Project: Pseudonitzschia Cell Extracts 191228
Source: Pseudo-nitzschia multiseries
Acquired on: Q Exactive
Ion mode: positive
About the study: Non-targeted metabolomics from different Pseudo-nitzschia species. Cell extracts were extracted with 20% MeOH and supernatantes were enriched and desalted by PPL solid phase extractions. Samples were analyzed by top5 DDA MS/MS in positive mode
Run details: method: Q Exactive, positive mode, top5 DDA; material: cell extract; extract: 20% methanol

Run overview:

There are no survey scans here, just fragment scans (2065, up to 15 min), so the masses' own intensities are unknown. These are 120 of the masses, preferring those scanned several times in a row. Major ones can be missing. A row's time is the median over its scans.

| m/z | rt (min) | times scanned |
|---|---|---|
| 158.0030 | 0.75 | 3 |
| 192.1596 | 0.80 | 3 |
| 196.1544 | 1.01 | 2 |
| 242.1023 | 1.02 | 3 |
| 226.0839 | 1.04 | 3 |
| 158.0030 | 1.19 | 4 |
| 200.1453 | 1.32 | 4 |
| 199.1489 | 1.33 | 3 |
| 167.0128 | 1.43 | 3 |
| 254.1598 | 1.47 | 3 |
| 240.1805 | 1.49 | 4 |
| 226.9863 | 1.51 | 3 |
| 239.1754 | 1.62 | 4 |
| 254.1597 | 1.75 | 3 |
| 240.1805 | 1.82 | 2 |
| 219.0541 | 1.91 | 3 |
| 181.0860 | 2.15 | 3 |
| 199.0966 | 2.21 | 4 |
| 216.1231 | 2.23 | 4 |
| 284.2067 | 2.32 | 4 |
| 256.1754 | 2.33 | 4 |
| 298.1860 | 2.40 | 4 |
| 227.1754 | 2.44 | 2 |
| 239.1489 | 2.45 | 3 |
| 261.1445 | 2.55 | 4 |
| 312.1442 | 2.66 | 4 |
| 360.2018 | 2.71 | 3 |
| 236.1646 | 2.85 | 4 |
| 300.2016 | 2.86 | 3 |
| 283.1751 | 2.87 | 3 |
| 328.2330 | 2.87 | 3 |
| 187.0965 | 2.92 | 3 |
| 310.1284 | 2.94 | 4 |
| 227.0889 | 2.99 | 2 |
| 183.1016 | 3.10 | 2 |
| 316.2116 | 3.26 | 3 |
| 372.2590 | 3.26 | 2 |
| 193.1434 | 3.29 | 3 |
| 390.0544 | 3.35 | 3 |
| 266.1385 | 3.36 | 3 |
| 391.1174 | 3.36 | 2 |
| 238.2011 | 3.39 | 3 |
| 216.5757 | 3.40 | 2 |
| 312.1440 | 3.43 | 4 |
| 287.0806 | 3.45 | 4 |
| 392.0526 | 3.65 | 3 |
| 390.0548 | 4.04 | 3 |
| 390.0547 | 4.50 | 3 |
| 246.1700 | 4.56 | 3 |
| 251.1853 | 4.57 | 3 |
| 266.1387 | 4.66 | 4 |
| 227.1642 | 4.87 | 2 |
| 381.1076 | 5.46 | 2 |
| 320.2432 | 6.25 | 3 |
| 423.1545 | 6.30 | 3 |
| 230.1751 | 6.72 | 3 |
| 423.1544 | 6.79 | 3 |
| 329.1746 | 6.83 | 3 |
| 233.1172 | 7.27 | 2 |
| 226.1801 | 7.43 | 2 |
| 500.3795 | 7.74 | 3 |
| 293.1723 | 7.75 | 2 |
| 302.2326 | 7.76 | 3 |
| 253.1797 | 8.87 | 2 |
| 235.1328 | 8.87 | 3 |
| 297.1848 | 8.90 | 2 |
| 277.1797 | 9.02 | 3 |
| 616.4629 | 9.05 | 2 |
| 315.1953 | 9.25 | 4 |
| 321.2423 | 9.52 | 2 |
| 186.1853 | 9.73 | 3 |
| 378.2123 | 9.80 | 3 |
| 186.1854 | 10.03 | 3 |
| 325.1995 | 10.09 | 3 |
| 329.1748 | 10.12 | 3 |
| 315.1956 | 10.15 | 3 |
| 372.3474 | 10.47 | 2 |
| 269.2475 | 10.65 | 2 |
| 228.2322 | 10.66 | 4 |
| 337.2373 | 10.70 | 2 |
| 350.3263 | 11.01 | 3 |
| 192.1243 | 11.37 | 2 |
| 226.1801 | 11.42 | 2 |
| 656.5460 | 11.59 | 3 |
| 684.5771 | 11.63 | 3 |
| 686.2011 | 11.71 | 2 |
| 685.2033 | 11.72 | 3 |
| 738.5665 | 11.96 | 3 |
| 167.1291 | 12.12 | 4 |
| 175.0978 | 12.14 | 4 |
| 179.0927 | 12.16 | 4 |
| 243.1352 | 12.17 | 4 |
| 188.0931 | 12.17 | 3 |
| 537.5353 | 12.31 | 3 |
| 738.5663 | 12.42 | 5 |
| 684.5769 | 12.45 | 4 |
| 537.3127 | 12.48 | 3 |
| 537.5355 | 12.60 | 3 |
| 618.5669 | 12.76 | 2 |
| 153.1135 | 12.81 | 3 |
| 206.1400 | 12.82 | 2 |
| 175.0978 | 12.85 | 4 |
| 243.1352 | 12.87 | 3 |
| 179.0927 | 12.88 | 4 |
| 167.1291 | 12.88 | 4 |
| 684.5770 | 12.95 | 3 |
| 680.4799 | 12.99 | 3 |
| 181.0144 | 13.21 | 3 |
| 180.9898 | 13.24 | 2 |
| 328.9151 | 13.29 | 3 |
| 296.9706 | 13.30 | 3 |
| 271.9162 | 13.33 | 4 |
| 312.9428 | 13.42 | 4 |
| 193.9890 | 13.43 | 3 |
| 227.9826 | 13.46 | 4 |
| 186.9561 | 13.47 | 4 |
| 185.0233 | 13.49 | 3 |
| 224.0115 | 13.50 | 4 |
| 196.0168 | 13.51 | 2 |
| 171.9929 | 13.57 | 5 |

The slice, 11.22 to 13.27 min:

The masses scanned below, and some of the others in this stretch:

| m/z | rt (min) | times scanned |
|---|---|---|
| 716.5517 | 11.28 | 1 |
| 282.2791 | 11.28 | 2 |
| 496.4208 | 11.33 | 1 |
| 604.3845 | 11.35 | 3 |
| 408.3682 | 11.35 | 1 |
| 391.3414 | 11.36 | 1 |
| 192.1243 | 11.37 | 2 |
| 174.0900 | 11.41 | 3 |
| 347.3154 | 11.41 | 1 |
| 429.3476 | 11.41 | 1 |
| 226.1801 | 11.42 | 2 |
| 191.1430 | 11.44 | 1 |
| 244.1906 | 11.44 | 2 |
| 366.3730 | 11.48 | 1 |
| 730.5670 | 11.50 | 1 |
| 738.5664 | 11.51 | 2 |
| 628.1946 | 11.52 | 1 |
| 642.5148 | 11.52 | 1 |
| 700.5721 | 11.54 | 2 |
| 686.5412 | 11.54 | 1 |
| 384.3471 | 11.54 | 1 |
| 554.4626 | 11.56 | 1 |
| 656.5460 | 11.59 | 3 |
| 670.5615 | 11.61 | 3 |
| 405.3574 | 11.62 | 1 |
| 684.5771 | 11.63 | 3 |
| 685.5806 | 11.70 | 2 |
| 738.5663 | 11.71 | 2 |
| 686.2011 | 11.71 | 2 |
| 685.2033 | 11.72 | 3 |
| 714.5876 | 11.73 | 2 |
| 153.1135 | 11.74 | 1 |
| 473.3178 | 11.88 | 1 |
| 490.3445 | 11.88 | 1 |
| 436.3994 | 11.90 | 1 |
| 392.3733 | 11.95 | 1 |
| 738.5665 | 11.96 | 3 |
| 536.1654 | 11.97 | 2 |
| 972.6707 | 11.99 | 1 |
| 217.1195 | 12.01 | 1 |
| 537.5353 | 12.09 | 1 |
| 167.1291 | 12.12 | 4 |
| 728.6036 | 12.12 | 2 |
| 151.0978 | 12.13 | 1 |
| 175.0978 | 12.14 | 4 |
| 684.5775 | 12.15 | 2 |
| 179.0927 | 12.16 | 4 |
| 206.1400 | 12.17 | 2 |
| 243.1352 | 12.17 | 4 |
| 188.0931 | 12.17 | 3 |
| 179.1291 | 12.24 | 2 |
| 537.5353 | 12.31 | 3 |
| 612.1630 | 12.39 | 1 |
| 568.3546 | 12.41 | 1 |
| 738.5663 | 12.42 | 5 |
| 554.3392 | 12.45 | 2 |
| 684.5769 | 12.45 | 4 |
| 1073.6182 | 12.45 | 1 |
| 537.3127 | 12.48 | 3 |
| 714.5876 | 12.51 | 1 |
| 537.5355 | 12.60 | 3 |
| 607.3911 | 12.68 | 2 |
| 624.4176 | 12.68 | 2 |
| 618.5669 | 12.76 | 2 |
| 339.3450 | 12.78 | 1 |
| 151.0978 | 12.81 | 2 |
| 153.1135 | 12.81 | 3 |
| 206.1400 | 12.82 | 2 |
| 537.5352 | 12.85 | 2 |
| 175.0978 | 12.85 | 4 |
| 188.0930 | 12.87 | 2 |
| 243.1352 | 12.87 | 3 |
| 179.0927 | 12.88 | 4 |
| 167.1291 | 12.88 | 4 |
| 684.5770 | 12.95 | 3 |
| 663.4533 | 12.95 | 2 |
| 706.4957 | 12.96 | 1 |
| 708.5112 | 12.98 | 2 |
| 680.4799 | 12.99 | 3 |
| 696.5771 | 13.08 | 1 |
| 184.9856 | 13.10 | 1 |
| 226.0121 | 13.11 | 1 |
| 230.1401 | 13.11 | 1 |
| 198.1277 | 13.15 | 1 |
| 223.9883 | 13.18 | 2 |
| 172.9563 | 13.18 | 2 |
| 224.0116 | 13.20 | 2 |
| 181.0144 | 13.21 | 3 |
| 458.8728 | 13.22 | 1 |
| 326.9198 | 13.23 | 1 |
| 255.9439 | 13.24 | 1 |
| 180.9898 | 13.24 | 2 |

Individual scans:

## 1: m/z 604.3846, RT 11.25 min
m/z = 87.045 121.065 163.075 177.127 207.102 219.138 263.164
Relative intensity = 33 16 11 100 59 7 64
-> [M+NH4]+ of C34H50O8, probably Cc1cc(CCC(=O)OCCOCCOCCOC(=O)CCc2cc(C)c(O)c(C(C)(C)C)c2)cc(C(C)(C)C)c1O. (p = 0.85). Class: Benzene and substituted derivatives.
Peak formulas, by exact mass: 263.164 C16H23O3+; 219.138 C14H19O2+; 207.102 C12H15O3+; 177.127 C12H17O+; 163.075 C10H11O2+; 121.065 C8H9O+; 87.045 C4H7O2+
Chance of each structure for C34H50O8 [M+NH4]+: Cc1cc(CCC(=O)OCCOCCOCCOC(=O)CCc2cc(C)c(O)c(C(C)(C)C)c2)cc(C(C)(C)C)c1O 85%; not listed 15%

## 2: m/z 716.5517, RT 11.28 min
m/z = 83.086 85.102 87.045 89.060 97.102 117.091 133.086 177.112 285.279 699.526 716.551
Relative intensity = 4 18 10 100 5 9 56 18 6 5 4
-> Tentatively CCCCCCCCCCCCCCOCCOCCOCCOCCOCCOCCOCCOCCOCCOCCOCCO or a related isomer (C36H74O12, [M+NH4]+). (p = 0.69). Class: Organooxygen compounds.
Peak formulas, by exact mass: 716.551 C36H78NO12+ (precursor); 699.526 C36H75O12+; 285.279 C18H37O2+; 177.112 C8H17O4+; 133.086 C6H13O3+; 117.091 C6H13O2+; 97.102 C7H13+; 89.060 C4H9O2+; 87.045 C4H7O2+; 85.102 C6H13+; 83.086 C6H11+

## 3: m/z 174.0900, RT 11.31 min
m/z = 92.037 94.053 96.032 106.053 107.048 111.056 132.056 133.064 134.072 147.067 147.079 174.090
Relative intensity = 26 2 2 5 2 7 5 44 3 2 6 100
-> Neutral losses: HCN to 147.079. Low-mass fragments fit 147.067 C7H7N4+, 134.072 C7H8N3+, 132.056 C7H6N3+. No formula scored well. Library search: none.

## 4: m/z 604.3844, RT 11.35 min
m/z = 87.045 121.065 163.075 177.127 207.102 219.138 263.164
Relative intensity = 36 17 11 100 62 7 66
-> [M+NH4]+ of C34H50O8, probably Cc1cc(CCC(=O)OCCOCCOCCOC(=O)CCc2cc(C)c(O)c(C(C)(C)C)c2)cc(C(C)(C)C)c1O. (p = 0.85). Class: Benzene and substituted derivatives.
Peak formulas, by exact mass: 263.164 C16H23O3+; 219.138 C14H19O2+; 207.102 C12H15O3+; 177.127 C12H17O+; 163.075 C10H11O2+; 121.065 C8H9O+; 87.045 C4H7O2+
Chance of each structure for C34H50O8 [M+NH4]+: Cc1cc(CCC(=O)OCCOCCOCCOC(=O)CCc2cc(C)c(O)c(C(C)(C)C)c2)cc(C(C)(C)C)c1O 85%; not listed 15%

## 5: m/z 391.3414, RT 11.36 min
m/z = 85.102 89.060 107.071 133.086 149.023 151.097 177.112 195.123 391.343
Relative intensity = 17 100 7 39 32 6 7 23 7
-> [M+H]+ of C22H46O5; probably 2-[2-[2-(2-tetradecoxyethoxy)ethoxy]ethoxy]ethanol, CCCCCCCCCCCCCCOCCOCCOCCOCCO or a near isomer. (p = 0.71). Class: Organooxygen compounds.
Peak formulas, by exact mass: 391.343 C22H47O5+ (precursor); 195.123 C8H19O5+; 151.097 C6H15O4+; 107.071 C4H11O3+; 85.102 C6H13+

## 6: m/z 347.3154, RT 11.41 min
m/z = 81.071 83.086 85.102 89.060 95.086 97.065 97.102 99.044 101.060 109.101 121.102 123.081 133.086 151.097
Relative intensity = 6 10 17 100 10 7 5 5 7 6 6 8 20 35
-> Tentatively 2-[2-(2-tetradecoxyethoxy)ethoxy]ethanol, CCCCCCCCCCCCCCOCCOCCOCCO or a related isomer (C20H42O4, [M+H]+). (p = 0.70). Class: Organooxygen compounds.
Peak formulas, by exact mass: 151.097 C6H15O4+; 123.081 C8H11O+; 121.102 C9H13+; 109.101 C8H13+; 101.060 C5H9O2+; 99.044 C5H7O2+; 97.102 C7H13+; 97.065 C6H9O+; 95.086 C7H11+; 85.102 C6H13+; 83.086 C6H11+; 81.071 C6H9+

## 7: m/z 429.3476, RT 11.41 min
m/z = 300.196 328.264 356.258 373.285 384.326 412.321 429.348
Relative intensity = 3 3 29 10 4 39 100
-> C27H45N2O2+; most likely C27H44N2O2 as [M+H]+. No structure assigned. (p = 0.78).
Peak formulas, by exact mass: 429.348 C27H45N2O2+ (precursor); 412.321 C27H42NO2+; 384.326 C26H42NO+; 373.285 C23H37N2O2+; 328.264 C22H34NO+; 300.196 C19H26NO2+

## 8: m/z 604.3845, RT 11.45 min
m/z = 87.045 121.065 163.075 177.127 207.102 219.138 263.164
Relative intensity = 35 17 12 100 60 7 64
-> [M+NH4]+ of C34H50O8, probably Cc1cc(CCC(=O)OCCOCCOCCOC(=O)CCc2cc(C)c(O)c(C(C)(C)C)c2)cc(C(C)(C)C)c1O. (p = 0.85). Class: Benzene and substituted derivatives.
Peak formulas, by exact mass: 263.164 C16H23O3+; 219.138 C14H19O2+; 207.102 C12H15O3+; 177.127 C12H17O+; 163.075 C10H11O2+; 121.065 C8H9O+; 87.045 C4H7O2+
Chance of each structure for C34H50O8 [M+NH4]+: Cc1cc(CCC(=O)OCCOCCOCCOC(=O)CCc2cc(C)c(O)c(C(C)(C)C)c2)cc(C(C)(C)C)c1O 85%; not listed 15%

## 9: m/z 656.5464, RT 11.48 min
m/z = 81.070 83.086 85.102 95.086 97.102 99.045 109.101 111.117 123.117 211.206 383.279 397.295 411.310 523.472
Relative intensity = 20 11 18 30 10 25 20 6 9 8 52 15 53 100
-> Tentative composition C38H74NO7+.
Peak formulas, by exact mass: 523.472 C33H63O4+; 411.310 C24H43O5+; 397.295 C23H41O5+; 211.206 C14H27O+; 123.117 C9H15+; 111.117 C8H15+; 109.101 C8H13+; 99.045 C5H7O2+; 97.102 C7H13+; 95.086 C7H11+; 85.102 C6H13+; 83.086 C6H11+; 81.070 C6H9+

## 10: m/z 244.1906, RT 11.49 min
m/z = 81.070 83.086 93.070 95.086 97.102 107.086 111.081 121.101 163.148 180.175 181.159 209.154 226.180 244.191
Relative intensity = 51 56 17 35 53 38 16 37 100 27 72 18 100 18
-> C13H26NO3+; most likely C13H25NO3 as [M+H]+. No structure assigned. (p = 0.85). Class: Fatty Acyls.
Peak formulas, by exact mass: 244.191 C13H26NO3+ (precursor); 226.180 C13H24NO2+; 209.154 C13H21O2+; 181.159 C12H21O+; 180.175 C12H22N+; 163.148 C12H19+; 121.101 C9H13+; 111.081 C7H11O+; 107.086 C8H11+; 97.102 C7H13+; 95.086 C7H11+; 93.070 C7H9+; 83.086 C6H11+; 81.070 C6H9+
Chance of each structure for C13H25NO3 [M+H]+: 13-amino-13-oxotridecanoic acid, NC(=O)CCCCCCCCCCCC(=O)O (in silico) 14%; not listed 86%

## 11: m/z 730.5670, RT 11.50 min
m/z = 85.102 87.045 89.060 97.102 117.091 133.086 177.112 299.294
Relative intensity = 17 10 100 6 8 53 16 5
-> Tentatively CCCCCCCCCCCCCCCOCCOCCOCCOCCOCCOCCOCCOCCOCCOCCOCCO or a related isomer (C37H76O12, [M+NH4]+). (p = 0.52). Class: Organooxygen compounds.
Peak formulas, by exact mass: 299.294 C19H39O2+; 177.112 C8H17O4+; 133.086 C6H13O3+; 117.091 C6H13O2+; 97.102 C7H13+; 89.060 C4H9O2+; 87.045 C4H7O2+; 85.102 C6H13+
Chance of each structure for C37H76O12 [M+NH4]+: CCCCCCCCCCCCCCCOCCOCCOCCOCCOCCOCCOCCOCCOCCOCCOCCO 41%; not listed 59%

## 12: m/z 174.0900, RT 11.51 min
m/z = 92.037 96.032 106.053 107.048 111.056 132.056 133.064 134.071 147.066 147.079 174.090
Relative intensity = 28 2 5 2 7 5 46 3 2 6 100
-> Neutral losses: HCN to 147.079. Low-mass fragments fit 134.071 C7H8N3+, 132.056 C7H6N3+. No formula scored well. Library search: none.

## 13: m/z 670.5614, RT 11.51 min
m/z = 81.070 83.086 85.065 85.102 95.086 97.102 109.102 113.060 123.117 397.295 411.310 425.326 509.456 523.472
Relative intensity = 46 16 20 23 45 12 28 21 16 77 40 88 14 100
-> Ion formula C39H76NO7+; adduct and structure open. (p = 0.93). Class: Glycerolipids.
Peak formulas, by exact mass: 397.295 C23H41O5+; 123.117 C9H15+; 113.060 C6H9O2+; 109.102 C8H13+; 97.102 C7H13+; 95.086 C7H11+; 85.102 C6H13+; 85.065 C5H9O+; 83.086 C6H11+; 81.070 C6H9+

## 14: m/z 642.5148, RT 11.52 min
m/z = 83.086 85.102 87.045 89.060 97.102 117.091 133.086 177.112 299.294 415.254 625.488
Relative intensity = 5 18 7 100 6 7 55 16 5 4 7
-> Tentatively CCCCCCCCCCCCCCCOCCOCCOCCOCCOCCOCCOCCOCCOCCO or a related isomer (C33H68O10, [M+NH4]+). (p = 0.52). Class: Organooxygen compounds.
Peak formulas, by exact mass: 415.254 C18H39O10+; 299.294 C19H39O2+; 177.112 C8H17O4+; 133.086 C6H13O3+; 117.091 C6H13O2+; 97.102 C7H13+; 89.060 C4H9O2+; 87.045 C4H7O2+; 85.102 C6H13+; 83.086 C6H11+

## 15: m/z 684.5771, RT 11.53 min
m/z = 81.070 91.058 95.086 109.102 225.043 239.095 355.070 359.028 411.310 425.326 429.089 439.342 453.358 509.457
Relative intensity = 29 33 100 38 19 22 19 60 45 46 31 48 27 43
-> Tentative composition C40H78NO7+. (p = 0.52).
Peak formulas, by exact mass: 509.457 C32H61O4+; 453.358 C27H49O5+; 439.342 C26H47O5+; 425.326 C25H45O5+; 109.102 C8H13+; 95.086 C7H11+; 81.070 C6H9+

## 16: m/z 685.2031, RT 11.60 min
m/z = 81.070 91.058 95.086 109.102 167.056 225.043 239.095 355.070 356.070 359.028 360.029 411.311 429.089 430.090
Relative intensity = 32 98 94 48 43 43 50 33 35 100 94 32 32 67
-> Low-mass fragments fit 109.102 C8H13+, 95.086 C7H11+, 81.070 C6H9+. No formula scored well. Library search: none.

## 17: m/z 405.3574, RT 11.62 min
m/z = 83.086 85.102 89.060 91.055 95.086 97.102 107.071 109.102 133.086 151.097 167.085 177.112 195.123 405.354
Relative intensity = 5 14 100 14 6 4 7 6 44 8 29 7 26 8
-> Tentatively 2-[2-[2-(2-pentadecoxyethoxy)ethoxy]ethoxy]ethanol, CCCCCCCCCCCCCCCOCCOCCOCCOCCO or a related isomer (C23H48O5, [M+H]+). (p = 0.66). Class: Organooxygen compounds.
Peak formulas, by exact mass: 405.354 C23H49O5+ (precursor); 195.123 C8H19O5+; 151.097 C6H15O4+; 109.102 C8H13+; 107.071 C4H11O3+; 97.102 C7H13+; 95.086 C7H11+; 91.055 C7H7+; 85.102 C6H13+; 83.086 C6H11+

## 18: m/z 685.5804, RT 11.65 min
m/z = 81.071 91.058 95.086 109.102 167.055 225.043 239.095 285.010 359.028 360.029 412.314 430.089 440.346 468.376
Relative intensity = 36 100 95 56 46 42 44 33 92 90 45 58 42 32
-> Ion formula C40H78NO7+; adduct and structure open. What was isolated is the M+1 isotope of that ion.

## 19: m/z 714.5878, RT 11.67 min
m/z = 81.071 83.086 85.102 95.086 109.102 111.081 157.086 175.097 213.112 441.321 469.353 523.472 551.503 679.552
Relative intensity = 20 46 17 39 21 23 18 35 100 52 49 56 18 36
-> Tentative composition C41H80NO8+.
Peak formulas, by exact mass: 679.552 C41H75O7+; 523.472 C33H63O4+; 469.353 C27H49O6+; 213.112 C11H17O4+; 175.097 C8H15O4+; 157.086 C8H13O3+; 111.081 C7H11O+; 109.102 C8H13+; 95.086 C7H11+; 85.102 C6H13+; 83.086 C6H11+; 81.071 C6H9+

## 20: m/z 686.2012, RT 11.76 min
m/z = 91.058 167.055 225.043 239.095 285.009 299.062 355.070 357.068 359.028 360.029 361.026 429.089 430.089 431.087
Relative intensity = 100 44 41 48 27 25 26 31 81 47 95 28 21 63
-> No formula scored well. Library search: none.

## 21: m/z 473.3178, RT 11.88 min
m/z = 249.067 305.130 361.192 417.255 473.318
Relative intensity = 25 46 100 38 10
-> C29H46O3P+; most likely C29H45O3P as [M+H]+. No structure assigned.

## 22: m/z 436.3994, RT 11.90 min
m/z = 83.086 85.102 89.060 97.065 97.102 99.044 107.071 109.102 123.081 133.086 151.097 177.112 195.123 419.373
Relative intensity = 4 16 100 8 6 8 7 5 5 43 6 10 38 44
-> [M+NH4]+ of C24H50O5; probably 2-[2-[2-(2-hexadecoxyethoxy)ethoxy]ethoxy]ethanol, CCCCCCCCCCCCCCCCOCCOCCOCCOCCO or a near isomer. (p = 0.71). Class: Organooxygen compounds.
Peak formulas, by exact mass: 419.373 C24H51O5+; 195.123 C8H19O5+; 151.097 C6H15O4+; 123.081 C8H11O+; 109.102 C8H13+; 107.071 C4H11O3+; 99.044 C5H7O2+; 97.102 C7H13+; 97.065 C6H9O+; 85.102 C6H13+; 83.086 C6H11+

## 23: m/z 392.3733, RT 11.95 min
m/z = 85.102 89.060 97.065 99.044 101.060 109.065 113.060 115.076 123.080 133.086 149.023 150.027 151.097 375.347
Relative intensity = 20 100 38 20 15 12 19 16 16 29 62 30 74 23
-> Tentatively 2-[2-(2-hexadecoxyethoxy)ethoxy]ethanol, CCCCCCCCCCCCCCCCOCCOCCOCCO or a related isomer (C22H46O4, [M+NH4]+). (p = 0.63). Class: Organooxygen compounds. This scan alone may not settle the call.
Peak formulas, by exact mass: 151.097 C6H15O4+; 123.080 C8H11O+; 115.076 C6H11O2+; 113.060 C6H9O2+; 109.065 C7H9O+; 101.060 C5H9O2+; 99.044 C5H7O2+; 97.065 C6H9O+; 85.102 C6H13+

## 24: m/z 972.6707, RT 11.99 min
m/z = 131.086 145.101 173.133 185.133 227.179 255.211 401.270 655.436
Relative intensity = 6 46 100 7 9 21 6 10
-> Low-mass fragments fit 173.133 C13H17+, 145.101 C11H13+, 131.086 C10H11+. No formula scored well. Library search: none.

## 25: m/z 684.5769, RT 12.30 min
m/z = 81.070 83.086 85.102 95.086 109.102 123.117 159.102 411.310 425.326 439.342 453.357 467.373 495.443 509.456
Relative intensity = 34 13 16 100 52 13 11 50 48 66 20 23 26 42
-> C40H78NO7+; most likely C40H74O7 as [M+NH4]+. No structure assigned. (p = 0.79).
Peak formulas, by exact mass: 509.456 C32H61O4+; 495.443 C31H59O4+; 467.373 C28H51O5+; 453.357 C27H49O5+; 439.342 C26H47O5+; 425.326 C25H45O5+; 411.310 C24H43O5+; 159.102 C8H15O3+; 123.117 C9H15+; 109.102 C8H13+; 95.086 C7H11+; 85.102 C6H13+; 83.086 C6H11+; 81.070 C6H9+

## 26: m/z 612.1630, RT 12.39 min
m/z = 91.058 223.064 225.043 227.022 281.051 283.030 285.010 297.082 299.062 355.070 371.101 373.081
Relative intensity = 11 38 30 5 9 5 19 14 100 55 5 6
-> Reads as siloxane background ion. (p = 0.95)

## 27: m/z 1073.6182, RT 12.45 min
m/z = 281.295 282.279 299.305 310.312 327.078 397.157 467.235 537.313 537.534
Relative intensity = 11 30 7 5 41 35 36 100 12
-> Tentative composition C66H91O8P2+. This ion alone may not settle the call. Some main peaks are unassigned, so the spectrum may be mixed.

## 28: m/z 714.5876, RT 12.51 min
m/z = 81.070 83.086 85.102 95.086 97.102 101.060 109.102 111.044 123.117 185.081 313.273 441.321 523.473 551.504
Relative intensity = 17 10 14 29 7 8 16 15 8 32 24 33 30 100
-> Tentative composition C41H80NO8+.
Peak formulas, by exact mass: 551.504 C35H67O4+; 523.473 C33H63O4+; 441.321 C25H45O6+; 185.081 C9H13O4+; 123.117 C9H15+; 111.044 C6H7O2+; 109.102 C8H13+; 101.060 C5H9O2+; 97.102 C7H13+; 95.086 C7H11+; 85.102 C6H13+; 83.086 C6H11+; 81.070 C6H9+

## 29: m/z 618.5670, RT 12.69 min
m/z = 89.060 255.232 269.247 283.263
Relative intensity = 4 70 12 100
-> C36H76NO6+; most likely C36H72O6 as [M+NH4]+. No structure assigned. (p = 0.77). Class: Fatty Acyls.
Peak formulas, by exact mass: 283.263 C18H35O2+; 269.247 C17H33O2+; 255.232 C16H31O2+
Chance of each structure for C36H72O6 [M+NH4]+: 2-[2-[2-(2-dodecoxyethoxy)ethoxy]ethoxy]ethyl hexadecanoate, CCCCCCCCCCCCCCCC(=O)OCCOCCOCCOCCOCCCCCCCCCCCC 26%; CCCCCCCCCCCCCCCCCCCCCCCCCCCC(=O)OCCOCCOCCOCCO (in silico) 9%; not listed 65%

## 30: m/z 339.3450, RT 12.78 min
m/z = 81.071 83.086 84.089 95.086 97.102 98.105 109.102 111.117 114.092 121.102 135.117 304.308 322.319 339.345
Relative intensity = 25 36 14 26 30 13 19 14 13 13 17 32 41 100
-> Ion formula C22H44NO+; adduct and structure open. (p = 0.98) Class: Fatty Acyls. What was isolated is the M+1 isotope of that ion.

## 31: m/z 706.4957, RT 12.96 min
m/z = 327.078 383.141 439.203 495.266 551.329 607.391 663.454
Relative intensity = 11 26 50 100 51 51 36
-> Candidate ion formulas, none certain: C44H69NO4P+ 0.20. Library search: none.

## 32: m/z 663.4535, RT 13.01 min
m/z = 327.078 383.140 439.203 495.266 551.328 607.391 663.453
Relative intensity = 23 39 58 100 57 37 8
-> Ion formula C42H64O4P+; adduct and structure open.

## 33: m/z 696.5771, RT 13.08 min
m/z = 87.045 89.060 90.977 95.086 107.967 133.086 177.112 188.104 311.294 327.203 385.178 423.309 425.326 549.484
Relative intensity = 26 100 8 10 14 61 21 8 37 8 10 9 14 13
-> Tentative composition C41H78NO7+. (p = 0.83).
Peak formulas, by exact mass: 95.086 C7H11+; 87.045 C4H7O2+

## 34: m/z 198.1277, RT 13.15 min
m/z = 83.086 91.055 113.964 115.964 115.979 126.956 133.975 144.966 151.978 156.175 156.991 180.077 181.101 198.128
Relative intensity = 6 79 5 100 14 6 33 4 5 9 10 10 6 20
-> Ion formula C14H16N+; adduct and structure open. Some main peaks are unassigned, so the spectrum may be mixed.

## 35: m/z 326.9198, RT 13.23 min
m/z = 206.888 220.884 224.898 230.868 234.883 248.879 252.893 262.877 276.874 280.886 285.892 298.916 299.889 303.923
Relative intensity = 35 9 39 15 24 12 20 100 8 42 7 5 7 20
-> Reads as inorganic or metal-containing ion. (p = 0.80)

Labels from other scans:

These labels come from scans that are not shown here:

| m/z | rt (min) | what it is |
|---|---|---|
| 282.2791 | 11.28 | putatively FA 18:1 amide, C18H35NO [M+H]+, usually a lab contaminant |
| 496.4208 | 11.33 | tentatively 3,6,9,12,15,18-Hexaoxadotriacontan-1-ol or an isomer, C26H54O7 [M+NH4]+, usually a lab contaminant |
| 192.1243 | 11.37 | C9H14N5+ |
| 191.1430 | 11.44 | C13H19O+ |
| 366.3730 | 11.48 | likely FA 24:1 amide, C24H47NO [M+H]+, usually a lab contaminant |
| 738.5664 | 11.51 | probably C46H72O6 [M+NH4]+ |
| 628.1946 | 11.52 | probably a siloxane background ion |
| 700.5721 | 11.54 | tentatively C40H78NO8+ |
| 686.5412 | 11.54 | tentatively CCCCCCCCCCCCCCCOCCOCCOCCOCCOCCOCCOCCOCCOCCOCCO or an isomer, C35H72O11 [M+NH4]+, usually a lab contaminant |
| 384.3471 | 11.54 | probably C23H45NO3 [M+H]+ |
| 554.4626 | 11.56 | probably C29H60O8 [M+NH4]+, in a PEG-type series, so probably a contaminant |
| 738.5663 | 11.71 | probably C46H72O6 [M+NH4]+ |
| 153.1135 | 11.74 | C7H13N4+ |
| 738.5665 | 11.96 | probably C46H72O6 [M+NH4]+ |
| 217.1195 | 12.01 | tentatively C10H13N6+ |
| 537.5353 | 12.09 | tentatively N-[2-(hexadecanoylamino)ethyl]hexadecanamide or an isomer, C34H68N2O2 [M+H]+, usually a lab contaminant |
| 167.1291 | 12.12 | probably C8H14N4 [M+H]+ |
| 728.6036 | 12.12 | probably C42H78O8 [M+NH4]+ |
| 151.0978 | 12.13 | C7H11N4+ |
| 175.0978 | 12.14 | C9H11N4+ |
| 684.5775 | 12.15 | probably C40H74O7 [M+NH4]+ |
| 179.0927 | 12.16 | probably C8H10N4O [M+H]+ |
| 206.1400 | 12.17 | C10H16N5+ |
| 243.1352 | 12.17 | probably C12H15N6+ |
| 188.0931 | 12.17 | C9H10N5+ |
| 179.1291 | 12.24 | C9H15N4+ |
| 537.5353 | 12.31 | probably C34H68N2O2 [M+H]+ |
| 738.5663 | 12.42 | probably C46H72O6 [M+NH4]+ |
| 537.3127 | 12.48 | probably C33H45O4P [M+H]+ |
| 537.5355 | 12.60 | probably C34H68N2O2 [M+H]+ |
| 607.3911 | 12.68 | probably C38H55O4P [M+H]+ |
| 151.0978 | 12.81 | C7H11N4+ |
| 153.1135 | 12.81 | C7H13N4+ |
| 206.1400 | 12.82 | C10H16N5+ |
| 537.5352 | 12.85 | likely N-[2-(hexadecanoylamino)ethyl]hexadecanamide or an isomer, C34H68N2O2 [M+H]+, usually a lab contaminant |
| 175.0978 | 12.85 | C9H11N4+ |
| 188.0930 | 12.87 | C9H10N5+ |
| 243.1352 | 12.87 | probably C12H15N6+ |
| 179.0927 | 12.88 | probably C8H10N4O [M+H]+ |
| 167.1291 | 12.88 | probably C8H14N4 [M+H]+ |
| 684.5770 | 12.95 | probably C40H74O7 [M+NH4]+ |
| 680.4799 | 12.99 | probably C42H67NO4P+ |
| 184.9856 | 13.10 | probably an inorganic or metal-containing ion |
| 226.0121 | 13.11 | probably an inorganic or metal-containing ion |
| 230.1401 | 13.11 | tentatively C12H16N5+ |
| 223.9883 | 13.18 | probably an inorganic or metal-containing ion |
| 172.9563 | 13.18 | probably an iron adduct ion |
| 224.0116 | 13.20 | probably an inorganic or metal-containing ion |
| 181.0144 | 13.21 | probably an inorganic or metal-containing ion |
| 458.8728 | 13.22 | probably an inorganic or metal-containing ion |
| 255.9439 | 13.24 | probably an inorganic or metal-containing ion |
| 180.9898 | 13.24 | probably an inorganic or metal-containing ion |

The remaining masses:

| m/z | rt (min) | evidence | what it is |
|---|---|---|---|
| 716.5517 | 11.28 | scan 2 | tentatively CCCCCCCCCCCCCCOCCOCCOCCOCCOCCOCCOCCOCCOCCOCCOCCO or an isomer, C36H74O12 [M+NH4]+, usually a lab contaminant |
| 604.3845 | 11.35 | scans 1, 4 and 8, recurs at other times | likely Cc1cc(CCC(=O)OCCOCCOCCOC(=O)CCc2cc(C)c(O)c(C(C)(C)C)c2)cc(C(C)(C)C)c1O, C34H50O8 [M+NH4]+, usually a lab contaminant (perhaps background, or a peak's tail) |
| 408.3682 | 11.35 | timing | probably [M+NH4]+ of the molecule that gives 391.3414 (C22H46O5), usually a lab contaminant |
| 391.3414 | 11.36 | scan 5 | likely 2-[2-[2-(2-tetradecoxyethoxy)ethoxy]ethoxy]ethanol or an isomer, C22H46O5 [M+H]+, usually a lab contaminant |
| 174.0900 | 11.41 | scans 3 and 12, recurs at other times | not assigned (perhaps background, or a peak's tail) |
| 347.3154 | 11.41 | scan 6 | tentatively 2-[2-(2-tetradecoxyethoxy)ethoxy]ethanol or an isomer, C20H42O4 [M+H]+, usually a lab contaminant |
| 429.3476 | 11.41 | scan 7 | probably C27H44N2O2 [M+H]+ |
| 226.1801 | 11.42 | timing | probably [M+H-H2O]+ of the molecule that gives 244.1906 (C13H25NO3) |
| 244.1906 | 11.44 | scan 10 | probably C13H25NO3 [M+H]+ |
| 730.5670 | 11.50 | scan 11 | tentatively CCCCCCCCCCCCCCCOCCOCCOCCOCCOCCOCCOCCOCCOCCOCCOCCO or an isomer, C37H76O12 [M+NH4]+, usually a lab contaminant |
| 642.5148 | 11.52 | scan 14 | tentatively CCCCCCCCCCCCCCCOCCOCCOCCOCCOCCOCCOCCOCCOCCO or an isomer, C33H68O10 [M+NH4]+, usually a lab contaminant |
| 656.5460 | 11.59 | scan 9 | tentatively C38H74NO7+ |
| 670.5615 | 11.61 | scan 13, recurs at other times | C39H76NO7+ (perhaps background, or a peak's tail) |
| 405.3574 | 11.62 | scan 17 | tentatively 2-[2-[2-(2-pentadecoxyethoxy)ethoxy]ethoxy]ethanol or an isomer, C23H48O5 [M+H]+, usually a lab contaminant |
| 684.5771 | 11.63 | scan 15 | tentatively C40H78NO7+ |
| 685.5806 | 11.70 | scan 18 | perhaps an isotope peak of C40H78NO7+ |
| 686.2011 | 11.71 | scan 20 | not assigned |
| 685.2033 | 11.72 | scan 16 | not assigned |
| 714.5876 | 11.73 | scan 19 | tentatively C41H80NO8+ |
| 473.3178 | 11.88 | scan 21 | probably C29H45O3P [M+H]+ |
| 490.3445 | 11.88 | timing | probably [M+NH4]+ of the molecule that gives 473.3178 (C29H45O3P) |
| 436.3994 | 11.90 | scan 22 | likely 2-[2-[2-(2-hexadecoxyethoxy)ethoxy]ethoxy]ethanol or an isomer, C24H50O5 [M+NH4]+, usually a lab contaminant |
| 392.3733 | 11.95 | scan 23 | tentatively 2-[2-(2-hexadecoxyethoxy)ethoxy]ethanol or an isomer, C22H46O4 [M+NH4]+, usually a lab contaminant |
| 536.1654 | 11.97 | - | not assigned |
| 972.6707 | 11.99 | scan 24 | not assigned |
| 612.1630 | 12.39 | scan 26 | probably a siloxane background ion |
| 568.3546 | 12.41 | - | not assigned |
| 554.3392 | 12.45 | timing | probably [M+NH4]+ of the molecule that gives 537.3127 (C33H45O4P) |
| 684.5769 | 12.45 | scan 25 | probably C40H74O7 [M+NH4]+ |
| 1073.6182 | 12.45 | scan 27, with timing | probably [2M+H]+ of the molecule that gives 537.3127 (C33H45O4P) |
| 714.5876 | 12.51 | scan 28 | tentatively C41H80NO8+ |
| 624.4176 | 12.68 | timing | probably [M+NH4]+ of the molecule that gives 607.3911 (C38H55O4P) |
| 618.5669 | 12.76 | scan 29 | probably C36H72O6 [M+NH4]+ |
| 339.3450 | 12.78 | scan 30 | perhaps an isotope peak of C22H44NO+ |
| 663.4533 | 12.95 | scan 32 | probably C42H64O4P+ |
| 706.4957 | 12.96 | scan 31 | not assigned |
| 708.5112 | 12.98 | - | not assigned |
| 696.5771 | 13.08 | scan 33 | tentatively C41H78NO7+ |
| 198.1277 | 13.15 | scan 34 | probably C14H16N+ (the spectrum may be mixed) |
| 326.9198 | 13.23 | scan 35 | probably an inorganic or metal-containing ion |

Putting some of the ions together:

- At 11.36 min, 2 masses probably come from one molecule, likely 2-[2-[2-(2-tetradecoxyethoxy)ethoxy]ethoxy]ethanol or an isomer (C22H46O5), usually a lab contaminant: 391.3414 [M+H]+ and 408.3682 [M+NH4]+.
- At 11.44 min, 2 masses probably come from one molecule, C13H25NO3: 244.1906 [M+H]+ and 226.1801 [M+H-H2O]+.
- At 11.88 min, 2 masses probably come from one molecule, C29H45O3P: 473.3178 [M+H]+ and 490.3445 [M+NH4]+.
- At 12.48 min, 3 masses probably come from one molecule, C33H45O4P: 537.3127 [M+H]+, 554.3392 [M+NH4]+ and 1073.6182 [2M+H]+.
- At 12.68 min, 2 masses probably come from one molecule, C38H55O4P: 607.3911 [M+H]+ and 624.4176 [M+NH4]+.